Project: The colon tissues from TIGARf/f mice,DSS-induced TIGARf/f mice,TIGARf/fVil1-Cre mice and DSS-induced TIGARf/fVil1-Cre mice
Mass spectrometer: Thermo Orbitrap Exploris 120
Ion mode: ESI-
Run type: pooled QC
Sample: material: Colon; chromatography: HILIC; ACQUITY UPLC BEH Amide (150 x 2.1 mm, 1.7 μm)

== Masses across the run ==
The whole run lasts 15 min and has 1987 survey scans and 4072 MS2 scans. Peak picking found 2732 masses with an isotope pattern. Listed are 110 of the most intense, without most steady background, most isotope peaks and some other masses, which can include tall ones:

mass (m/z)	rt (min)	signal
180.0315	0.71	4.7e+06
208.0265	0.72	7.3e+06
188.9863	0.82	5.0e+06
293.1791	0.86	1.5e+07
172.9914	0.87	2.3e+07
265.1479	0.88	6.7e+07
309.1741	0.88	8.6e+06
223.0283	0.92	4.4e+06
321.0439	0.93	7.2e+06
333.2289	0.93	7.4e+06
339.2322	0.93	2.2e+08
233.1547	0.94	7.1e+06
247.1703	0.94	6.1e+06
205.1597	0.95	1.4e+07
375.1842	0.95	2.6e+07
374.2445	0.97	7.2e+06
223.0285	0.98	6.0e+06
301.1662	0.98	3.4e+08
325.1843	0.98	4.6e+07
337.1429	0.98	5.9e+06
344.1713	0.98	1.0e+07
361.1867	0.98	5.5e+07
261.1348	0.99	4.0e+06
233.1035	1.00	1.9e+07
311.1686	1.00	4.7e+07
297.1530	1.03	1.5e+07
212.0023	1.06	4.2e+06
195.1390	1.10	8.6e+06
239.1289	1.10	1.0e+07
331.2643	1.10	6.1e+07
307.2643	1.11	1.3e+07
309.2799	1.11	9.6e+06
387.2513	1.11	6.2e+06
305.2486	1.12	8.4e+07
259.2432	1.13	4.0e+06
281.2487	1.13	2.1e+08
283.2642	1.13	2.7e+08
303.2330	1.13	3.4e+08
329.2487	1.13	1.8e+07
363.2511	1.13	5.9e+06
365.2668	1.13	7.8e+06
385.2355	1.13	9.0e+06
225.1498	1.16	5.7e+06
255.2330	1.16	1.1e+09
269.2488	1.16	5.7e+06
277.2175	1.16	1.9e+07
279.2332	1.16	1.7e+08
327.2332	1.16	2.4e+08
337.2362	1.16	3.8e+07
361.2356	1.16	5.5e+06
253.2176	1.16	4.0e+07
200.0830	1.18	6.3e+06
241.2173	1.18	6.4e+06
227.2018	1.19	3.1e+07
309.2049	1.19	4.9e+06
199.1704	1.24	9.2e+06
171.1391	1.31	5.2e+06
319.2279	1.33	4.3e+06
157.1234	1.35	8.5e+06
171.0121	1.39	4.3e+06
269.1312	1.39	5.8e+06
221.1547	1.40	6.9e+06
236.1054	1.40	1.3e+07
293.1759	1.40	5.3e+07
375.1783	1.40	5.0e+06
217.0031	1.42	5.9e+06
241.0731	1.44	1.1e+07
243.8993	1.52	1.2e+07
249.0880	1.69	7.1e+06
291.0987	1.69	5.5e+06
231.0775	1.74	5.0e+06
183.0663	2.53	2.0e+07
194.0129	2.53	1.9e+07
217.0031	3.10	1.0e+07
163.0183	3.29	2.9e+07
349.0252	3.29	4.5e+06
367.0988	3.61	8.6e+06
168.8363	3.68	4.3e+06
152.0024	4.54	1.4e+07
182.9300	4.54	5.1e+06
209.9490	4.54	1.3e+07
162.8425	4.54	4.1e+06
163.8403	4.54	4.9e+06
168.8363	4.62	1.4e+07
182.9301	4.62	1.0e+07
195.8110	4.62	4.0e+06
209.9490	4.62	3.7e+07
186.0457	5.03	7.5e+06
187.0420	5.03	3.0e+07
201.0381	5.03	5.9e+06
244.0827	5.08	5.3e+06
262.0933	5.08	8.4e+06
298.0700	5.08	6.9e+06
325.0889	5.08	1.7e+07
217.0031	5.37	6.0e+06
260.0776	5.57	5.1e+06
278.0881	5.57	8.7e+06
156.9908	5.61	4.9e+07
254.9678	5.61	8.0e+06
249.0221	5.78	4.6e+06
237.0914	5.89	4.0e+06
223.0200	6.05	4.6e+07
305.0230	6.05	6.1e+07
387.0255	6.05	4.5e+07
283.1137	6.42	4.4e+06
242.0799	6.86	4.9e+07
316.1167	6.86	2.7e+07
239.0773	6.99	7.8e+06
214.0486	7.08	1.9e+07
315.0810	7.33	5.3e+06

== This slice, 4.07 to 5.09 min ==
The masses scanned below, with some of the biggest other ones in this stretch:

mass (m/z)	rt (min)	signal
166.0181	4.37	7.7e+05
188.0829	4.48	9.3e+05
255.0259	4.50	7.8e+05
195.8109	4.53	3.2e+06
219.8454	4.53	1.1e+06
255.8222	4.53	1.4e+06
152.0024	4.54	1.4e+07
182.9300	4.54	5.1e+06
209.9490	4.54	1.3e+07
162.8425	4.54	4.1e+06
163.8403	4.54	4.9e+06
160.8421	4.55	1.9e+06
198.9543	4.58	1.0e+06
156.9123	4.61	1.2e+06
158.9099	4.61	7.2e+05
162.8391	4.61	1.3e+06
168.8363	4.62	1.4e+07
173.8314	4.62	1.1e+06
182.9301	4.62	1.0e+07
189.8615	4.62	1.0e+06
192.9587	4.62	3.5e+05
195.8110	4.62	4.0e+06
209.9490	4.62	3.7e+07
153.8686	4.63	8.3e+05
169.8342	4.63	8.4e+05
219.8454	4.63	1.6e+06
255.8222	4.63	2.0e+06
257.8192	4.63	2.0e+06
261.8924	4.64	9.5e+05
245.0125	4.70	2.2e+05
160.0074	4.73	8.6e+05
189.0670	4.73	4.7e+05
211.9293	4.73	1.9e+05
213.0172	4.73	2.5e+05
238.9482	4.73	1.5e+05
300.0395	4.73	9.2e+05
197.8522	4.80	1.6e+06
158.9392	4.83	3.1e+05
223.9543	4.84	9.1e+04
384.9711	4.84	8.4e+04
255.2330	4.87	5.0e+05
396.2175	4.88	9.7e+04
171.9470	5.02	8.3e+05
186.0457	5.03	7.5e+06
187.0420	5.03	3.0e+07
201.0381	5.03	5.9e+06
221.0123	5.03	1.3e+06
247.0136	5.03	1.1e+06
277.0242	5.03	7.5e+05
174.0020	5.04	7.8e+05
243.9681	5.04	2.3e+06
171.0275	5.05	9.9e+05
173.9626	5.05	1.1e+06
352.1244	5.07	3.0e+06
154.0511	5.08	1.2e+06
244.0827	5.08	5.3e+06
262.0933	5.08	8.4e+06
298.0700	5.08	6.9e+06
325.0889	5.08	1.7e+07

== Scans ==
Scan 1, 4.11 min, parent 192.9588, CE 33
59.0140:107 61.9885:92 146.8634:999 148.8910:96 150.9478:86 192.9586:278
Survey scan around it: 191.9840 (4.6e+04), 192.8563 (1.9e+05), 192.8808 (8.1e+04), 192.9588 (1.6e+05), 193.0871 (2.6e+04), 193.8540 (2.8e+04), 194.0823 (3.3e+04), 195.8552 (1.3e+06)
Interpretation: Reads as inorganic or metal-containing ion. Estimated probability 0.80. The spectrum may be mixed.

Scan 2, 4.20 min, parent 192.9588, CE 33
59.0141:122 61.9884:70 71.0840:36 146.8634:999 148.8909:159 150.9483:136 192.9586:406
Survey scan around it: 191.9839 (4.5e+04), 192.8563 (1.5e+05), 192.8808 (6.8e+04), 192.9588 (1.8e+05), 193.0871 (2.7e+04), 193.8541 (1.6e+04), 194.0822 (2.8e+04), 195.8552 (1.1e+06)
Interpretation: Reads as inorganic or metal-containing ion. Estimated probability 0.80. The spectrum may be mixed.

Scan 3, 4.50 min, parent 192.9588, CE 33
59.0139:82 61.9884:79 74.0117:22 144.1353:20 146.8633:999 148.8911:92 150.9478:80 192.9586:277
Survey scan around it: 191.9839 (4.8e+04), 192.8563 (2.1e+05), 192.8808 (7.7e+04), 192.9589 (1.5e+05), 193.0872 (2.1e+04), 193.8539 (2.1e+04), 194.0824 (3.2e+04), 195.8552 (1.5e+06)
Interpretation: Reads as inorganic or metal-containing ion. Estimated probability 0.80. The spectrum may be mixed.

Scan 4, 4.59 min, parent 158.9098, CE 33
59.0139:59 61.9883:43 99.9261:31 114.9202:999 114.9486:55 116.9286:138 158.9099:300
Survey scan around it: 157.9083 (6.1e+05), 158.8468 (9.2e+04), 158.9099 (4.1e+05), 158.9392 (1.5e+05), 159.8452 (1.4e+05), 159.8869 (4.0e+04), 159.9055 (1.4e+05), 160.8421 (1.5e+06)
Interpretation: Reads as inorganic or metal-containing ion. Estimated probability 0.80.

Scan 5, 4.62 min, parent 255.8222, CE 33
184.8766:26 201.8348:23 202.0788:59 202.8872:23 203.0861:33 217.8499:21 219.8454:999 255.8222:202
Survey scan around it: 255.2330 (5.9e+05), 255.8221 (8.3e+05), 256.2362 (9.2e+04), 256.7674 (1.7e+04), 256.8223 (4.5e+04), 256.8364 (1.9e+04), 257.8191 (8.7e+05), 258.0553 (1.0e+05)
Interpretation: Reads as inorganic or metal-containing ion. Estimated probability 0.80.

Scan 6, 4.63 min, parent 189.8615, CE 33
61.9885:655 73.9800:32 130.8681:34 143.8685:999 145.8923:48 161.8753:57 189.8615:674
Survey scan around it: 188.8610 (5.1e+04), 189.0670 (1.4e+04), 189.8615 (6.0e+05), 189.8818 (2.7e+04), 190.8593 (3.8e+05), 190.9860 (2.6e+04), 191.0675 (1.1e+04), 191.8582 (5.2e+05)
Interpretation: Reads as inorganic or metal-containing ion. Estimated probability 0.80.

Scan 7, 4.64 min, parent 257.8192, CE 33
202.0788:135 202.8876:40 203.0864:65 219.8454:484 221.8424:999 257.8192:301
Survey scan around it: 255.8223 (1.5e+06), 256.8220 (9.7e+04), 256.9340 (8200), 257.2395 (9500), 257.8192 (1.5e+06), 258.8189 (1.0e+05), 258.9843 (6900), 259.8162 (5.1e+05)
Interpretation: Reads as inorganic or metal-containing ion. Estimated probability 0.80.

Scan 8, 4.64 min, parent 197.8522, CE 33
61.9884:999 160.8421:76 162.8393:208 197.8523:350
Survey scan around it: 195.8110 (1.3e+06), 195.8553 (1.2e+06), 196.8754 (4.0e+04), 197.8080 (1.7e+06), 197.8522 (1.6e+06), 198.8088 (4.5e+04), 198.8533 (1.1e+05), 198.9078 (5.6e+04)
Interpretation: Reads as inorganic or metal-containing ion. Estimated probability 0.80. The spectrum may be mixed.

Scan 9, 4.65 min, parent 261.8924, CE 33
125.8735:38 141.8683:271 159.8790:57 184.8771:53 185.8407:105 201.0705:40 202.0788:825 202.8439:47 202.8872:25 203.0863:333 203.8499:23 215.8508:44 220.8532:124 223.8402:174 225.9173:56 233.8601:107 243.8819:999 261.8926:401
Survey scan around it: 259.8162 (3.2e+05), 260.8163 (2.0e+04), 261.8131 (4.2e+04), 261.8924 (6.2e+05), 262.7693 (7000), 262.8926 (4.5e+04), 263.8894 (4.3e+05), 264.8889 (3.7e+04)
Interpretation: Reads as inorganic or metal-containing ion. Estimated probability 0.80.

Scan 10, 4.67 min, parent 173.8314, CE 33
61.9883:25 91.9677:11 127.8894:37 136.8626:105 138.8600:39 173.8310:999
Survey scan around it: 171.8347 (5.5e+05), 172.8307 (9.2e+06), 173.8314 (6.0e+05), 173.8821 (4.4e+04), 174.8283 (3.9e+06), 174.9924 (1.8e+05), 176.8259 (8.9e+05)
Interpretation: Reads as inorganic or metal-containing ion. Estimated probability 0.80.

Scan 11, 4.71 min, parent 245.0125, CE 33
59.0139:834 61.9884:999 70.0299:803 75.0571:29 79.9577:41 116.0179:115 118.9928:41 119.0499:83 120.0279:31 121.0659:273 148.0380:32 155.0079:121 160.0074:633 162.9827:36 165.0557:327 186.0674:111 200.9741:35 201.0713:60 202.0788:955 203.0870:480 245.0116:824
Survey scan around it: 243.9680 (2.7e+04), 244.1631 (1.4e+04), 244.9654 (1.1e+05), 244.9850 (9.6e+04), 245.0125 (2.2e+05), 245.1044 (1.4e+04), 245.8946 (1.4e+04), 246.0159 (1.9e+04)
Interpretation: Ion formula probably C9H9O6S-. The call may need more than this one scan. Much of the strong signal is not assigned to this ion. The spectrum may be mixed.

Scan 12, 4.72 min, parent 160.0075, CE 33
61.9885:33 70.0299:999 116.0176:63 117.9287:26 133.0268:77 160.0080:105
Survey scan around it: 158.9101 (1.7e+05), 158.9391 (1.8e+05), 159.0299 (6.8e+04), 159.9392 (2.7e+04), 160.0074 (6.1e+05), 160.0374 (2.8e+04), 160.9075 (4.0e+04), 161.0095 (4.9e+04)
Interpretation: The ion is C5H6NO3S-. Estimated probability 1.00. Likely class: Carboxylic acids and derivatives.
Assigned peaks:
  70.0299: C3H4NO- (loss of C2H2O2S)
  116.0176: C4H6NOS- (loss of CO2)
  160.0080: C5H6NO3S- (precursor)

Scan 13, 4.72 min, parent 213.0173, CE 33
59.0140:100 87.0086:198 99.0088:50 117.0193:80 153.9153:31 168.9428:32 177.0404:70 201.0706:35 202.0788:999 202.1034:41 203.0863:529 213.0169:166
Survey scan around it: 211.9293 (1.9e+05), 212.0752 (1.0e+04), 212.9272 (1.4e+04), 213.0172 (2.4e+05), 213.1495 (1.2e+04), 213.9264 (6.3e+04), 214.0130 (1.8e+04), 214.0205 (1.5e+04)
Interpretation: Ion formula probably C6H10ClO6-. The call may need more than this one scan. Much of the strong signal is not assigned to this ion.

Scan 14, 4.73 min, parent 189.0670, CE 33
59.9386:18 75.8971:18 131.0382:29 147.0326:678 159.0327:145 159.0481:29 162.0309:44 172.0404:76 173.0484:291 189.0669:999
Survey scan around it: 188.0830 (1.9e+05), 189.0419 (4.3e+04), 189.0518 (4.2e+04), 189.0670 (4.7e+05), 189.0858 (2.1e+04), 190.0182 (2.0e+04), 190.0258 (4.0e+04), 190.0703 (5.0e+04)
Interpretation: C10H9N2O2-; most likely C10H10N2O2 as [M-H]-. No structure assigned. Estimated probability 0.97.
Assigned peaks:
  147.0326: C8H5NO2-•
  159.0327: C9H5NO2-•
  172.0404: C10H6NO2- (loss of NH3)
  173.0484: C10H7NO2-•
  189.0669: C10H9N2O2- (precursor)

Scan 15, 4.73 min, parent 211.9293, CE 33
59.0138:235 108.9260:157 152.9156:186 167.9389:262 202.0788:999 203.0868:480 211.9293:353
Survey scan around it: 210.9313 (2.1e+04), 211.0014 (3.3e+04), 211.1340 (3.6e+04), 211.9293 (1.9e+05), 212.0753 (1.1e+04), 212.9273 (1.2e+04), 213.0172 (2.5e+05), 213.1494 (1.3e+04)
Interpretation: Neutral losses: CO2 to 167.9389. No formula scored well. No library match.

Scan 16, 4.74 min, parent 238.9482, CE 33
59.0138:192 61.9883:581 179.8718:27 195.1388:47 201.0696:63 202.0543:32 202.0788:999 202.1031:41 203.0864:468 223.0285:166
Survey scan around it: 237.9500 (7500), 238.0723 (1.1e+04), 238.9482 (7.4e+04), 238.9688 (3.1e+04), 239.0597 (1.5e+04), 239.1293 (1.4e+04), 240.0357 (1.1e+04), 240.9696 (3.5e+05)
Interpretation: Probably not a sample metabolite as such: salt cluster ion, C2H5N2O7PK-. Estimated probability 0.95. The spectrum may be mixed.

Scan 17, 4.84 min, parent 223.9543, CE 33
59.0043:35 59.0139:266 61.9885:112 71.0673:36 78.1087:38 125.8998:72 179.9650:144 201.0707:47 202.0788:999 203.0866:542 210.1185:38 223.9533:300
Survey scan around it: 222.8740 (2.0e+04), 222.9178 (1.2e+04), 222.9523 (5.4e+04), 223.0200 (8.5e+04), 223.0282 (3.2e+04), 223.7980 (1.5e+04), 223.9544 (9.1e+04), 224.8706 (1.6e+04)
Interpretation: Neutral losses: CO2 to 179.9650. No formula scored well. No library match.

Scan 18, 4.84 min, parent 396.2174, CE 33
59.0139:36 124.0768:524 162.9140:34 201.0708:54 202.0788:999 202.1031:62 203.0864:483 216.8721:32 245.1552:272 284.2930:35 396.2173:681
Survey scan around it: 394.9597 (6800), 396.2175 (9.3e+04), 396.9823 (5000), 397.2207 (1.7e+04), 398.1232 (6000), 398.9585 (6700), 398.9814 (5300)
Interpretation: Formula candidates: C24H30NO4-, score 0.66. If right, neutral C24H31NO4, [M-H]-. Under C24H30NO4-: peaks explained: 245.1552 C16H21O2-, 201.0708 C16H9-, 124.0768 C7H10NO-. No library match.

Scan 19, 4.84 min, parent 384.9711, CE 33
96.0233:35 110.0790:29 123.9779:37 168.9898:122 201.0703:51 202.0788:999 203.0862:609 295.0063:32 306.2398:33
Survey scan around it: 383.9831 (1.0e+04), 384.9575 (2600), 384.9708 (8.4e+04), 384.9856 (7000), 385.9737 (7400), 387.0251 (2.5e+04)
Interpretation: Formula candidates: C16H11Cl2O5S-, score 0.25. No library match.

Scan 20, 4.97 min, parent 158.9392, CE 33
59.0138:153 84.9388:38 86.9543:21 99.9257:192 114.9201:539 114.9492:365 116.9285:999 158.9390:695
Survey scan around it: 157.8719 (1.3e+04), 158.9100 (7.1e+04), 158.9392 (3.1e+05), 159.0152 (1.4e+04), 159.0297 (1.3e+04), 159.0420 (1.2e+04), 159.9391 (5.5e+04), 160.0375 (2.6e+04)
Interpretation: Reads as inorganic or metal-containing ion. Estimated probability 0.80.

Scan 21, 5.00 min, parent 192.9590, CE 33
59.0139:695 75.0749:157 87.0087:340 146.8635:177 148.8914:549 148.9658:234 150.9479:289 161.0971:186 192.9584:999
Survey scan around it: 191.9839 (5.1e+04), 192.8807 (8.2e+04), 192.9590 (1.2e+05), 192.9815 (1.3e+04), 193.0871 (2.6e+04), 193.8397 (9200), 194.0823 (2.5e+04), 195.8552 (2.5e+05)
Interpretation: Reads as inorganic or metal-containing ion. A better scan would help confirm this. Estimated probability 0.78. The spectrum may be mixed.

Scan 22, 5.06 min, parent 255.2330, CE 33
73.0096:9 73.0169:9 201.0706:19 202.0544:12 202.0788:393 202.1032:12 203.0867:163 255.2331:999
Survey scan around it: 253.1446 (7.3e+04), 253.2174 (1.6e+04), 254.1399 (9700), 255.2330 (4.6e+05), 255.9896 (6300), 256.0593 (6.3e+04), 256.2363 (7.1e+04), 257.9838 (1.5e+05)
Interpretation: C16H31O2-; most likely C16H32O2 as [M-H]-. No structure assigned.

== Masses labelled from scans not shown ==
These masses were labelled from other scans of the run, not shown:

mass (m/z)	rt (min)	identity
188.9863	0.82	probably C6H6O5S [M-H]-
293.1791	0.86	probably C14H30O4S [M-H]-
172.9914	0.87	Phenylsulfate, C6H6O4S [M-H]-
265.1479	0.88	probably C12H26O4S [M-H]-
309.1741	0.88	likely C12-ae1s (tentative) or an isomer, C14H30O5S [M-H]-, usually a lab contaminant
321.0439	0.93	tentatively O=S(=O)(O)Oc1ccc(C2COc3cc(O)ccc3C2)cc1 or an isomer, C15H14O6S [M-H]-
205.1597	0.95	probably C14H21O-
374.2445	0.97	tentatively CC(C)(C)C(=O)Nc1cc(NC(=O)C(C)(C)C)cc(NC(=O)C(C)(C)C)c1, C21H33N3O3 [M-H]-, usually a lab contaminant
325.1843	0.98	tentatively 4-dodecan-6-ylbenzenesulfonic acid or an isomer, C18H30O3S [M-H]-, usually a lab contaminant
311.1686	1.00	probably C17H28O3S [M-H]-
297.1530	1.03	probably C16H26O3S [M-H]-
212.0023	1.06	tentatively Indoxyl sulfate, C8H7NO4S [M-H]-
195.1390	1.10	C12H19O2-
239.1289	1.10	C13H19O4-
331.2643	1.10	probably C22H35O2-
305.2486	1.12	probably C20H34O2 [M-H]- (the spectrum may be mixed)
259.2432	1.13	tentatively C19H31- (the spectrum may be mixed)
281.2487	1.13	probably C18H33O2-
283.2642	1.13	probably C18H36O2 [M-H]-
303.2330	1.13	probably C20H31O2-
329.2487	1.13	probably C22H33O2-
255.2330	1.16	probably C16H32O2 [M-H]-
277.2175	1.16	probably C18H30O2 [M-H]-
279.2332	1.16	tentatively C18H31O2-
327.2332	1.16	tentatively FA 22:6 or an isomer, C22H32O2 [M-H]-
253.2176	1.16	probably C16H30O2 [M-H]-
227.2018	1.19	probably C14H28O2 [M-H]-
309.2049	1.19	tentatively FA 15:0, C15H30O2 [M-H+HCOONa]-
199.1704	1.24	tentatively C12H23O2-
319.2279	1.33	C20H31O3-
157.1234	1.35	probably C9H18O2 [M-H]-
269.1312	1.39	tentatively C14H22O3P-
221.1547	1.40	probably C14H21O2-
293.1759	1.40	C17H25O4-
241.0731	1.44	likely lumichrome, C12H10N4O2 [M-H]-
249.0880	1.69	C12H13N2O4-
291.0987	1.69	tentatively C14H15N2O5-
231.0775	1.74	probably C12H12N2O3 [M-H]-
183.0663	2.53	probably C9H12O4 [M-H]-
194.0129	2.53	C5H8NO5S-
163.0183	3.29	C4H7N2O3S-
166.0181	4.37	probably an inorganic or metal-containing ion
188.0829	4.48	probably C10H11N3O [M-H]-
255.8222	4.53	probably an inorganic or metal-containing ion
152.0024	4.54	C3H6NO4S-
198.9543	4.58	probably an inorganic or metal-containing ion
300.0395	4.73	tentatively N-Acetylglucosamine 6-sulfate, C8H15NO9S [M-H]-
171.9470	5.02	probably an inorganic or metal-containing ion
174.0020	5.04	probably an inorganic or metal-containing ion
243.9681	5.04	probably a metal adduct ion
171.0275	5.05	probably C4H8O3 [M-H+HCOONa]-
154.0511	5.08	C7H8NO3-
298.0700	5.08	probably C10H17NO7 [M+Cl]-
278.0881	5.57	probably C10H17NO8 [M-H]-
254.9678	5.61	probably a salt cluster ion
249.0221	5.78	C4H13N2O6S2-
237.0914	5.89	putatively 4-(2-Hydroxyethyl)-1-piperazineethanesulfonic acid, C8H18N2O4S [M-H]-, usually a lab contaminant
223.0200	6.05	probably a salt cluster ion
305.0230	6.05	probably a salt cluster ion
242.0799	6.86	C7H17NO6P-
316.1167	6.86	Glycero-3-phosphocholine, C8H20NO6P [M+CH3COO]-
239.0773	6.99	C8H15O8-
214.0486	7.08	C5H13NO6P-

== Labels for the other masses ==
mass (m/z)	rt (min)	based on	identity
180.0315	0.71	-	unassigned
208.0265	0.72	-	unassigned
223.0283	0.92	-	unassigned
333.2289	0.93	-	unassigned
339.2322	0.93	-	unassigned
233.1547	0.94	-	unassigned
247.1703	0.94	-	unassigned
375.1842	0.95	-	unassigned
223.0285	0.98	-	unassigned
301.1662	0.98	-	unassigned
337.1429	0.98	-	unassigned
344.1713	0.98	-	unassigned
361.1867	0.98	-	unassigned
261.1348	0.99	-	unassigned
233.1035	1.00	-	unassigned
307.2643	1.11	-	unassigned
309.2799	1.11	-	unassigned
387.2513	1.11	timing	probably [M-H+CH3COONa]- of the molecule that gives 305.2486 (C20H34O2)
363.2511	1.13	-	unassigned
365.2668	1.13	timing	probably [M-H+CH3COONa]- of the molecule that gives 283.2642 (C18H36O2)
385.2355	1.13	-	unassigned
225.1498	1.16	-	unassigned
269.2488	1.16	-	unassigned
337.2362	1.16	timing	probably [M-H+CH3COONa]- of the molecule that gives 255.2330 (C16H32O2)
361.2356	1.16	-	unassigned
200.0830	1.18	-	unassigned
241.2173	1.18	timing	probably [M-H]- of the molecule that gives 309.2049 (tentatively FA 15:0)
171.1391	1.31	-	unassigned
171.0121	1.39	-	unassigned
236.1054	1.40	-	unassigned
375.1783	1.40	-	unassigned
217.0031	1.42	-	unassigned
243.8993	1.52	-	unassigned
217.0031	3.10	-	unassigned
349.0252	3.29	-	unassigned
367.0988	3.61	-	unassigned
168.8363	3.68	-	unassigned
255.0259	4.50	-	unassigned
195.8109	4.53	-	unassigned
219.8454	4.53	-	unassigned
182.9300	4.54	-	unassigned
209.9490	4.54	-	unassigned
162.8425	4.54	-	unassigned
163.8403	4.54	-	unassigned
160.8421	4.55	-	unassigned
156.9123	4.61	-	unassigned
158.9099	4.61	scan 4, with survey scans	probably an isotope peak of 156.9123
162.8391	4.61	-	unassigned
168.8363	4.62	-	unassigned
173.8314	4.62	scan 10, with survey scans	probably an isotope peak of 170.8333
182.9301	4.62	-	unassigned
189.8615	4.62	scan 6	probably an inorganic or metal-containing ion
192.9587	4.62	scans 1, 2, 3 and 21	probably an inorganic or metal-containing ion
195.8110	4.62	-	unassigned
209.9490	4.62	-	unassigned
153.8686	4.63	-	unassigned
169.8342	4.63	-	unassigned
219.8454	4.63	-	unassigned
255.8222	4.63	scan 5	probably an inorganic or metal-containing ion
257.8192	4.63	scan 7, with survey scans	probably an isotope peak of 255.8222
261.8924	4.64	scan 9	probably an inorganic or metal-containing ion
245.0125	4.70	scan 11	tentatively C9H9O6S- (the spectrum may be mixed)
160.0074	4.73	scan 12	C5H6NO3S-
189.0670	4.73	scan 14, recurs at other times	probably C10H10N2O2 [M-H]- (perhaps background, or a peak's tail)
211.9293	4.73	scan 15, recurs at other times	unassigned (perhaps background, or a peak's tail)
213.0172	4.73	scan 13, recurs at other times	tentatively C6H10ClO6- (the spectrum may be mixed) (perhaps background, or a peak's tail)
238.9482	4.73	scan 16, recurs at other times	probably a salt cluster ion (perhaps background, or a peak's tail)
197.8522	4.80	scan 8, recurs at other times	probably an inorganic or metal-containing ion (perhaps background, or a peak's tail)
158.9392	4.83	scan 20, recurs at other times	probably an inorganic or metal-containing ion (perhaps background, or a peak's tail)
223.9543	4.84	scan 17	unassigned
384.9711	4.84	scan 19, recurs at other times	unassigned (perhaps background, or a peak's tail)
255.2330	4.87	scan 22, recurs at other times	probably C16H32O2 [M-H]- (perhaps background, or a peak's tail)
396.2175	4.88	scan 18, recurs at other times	unassigned (perhaps background, or a peak's tail)
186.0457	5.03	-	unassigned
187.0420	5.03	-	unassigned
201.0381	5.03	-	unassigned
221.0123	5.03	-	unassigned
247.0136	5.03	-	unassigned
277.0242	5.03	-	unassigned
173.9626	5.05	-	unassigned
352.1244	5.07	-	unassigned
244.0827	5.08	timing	probably [M-H-H2O]- of the molecule that gives 298.0700 (C10H17NO7)
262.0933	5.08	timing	probably [M-H]- of the molecule that gives 298.0700 (C10H17NO7)
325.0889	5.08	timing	probably [M+NO3]- of the molecule that gives 298.0700 (C10H17NO7)
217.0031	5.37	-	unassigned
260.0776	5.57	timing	probably [M-H-H2O]- of the molecule that gives 278.0881 (C10H17NO8)
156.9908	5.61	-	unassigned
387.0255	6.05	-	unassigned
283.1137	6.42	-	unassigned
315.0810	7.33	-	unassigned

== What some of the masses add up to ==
- At 1.12 min, 2 masses probably come from one molecule, C20H34O2: 305.2486 [M-H]- and 387.2513 [M-H+CH3COONa]-.
- At 1.13 min, 2 masses probably come from one molecule, C18H36O2: 283.2642 [M-H]- and 365.2668 [M-H+CH3COONa]-.
- At 1.16 min, 2 masses probably come from one molecule, C16H32O2: 255.2330 [M-H]- and 337.2362 [M-H+CH3COONa]-.
- At 1.19 min, 2 masses probably come from one molecule, tentatively FA 15:0 (C15H30O2): 309.2049 [M-H+HCOONa]- and 241.2173 [M-H]-.
- At 5.08 min, 4 masses probably come from one molecule, C10H17NO7: 298.0700 [M+Cl]-, 262.0933 [M-H]-, 325.0889 [M+NO3]- and 244.0827 [M-H-H2O]-.
- At 5.57 min, 2 masses probably come from one molecule, C10H17NO8: 278.0881 [M-H]- and 260.0776 [M-H-H2O]-.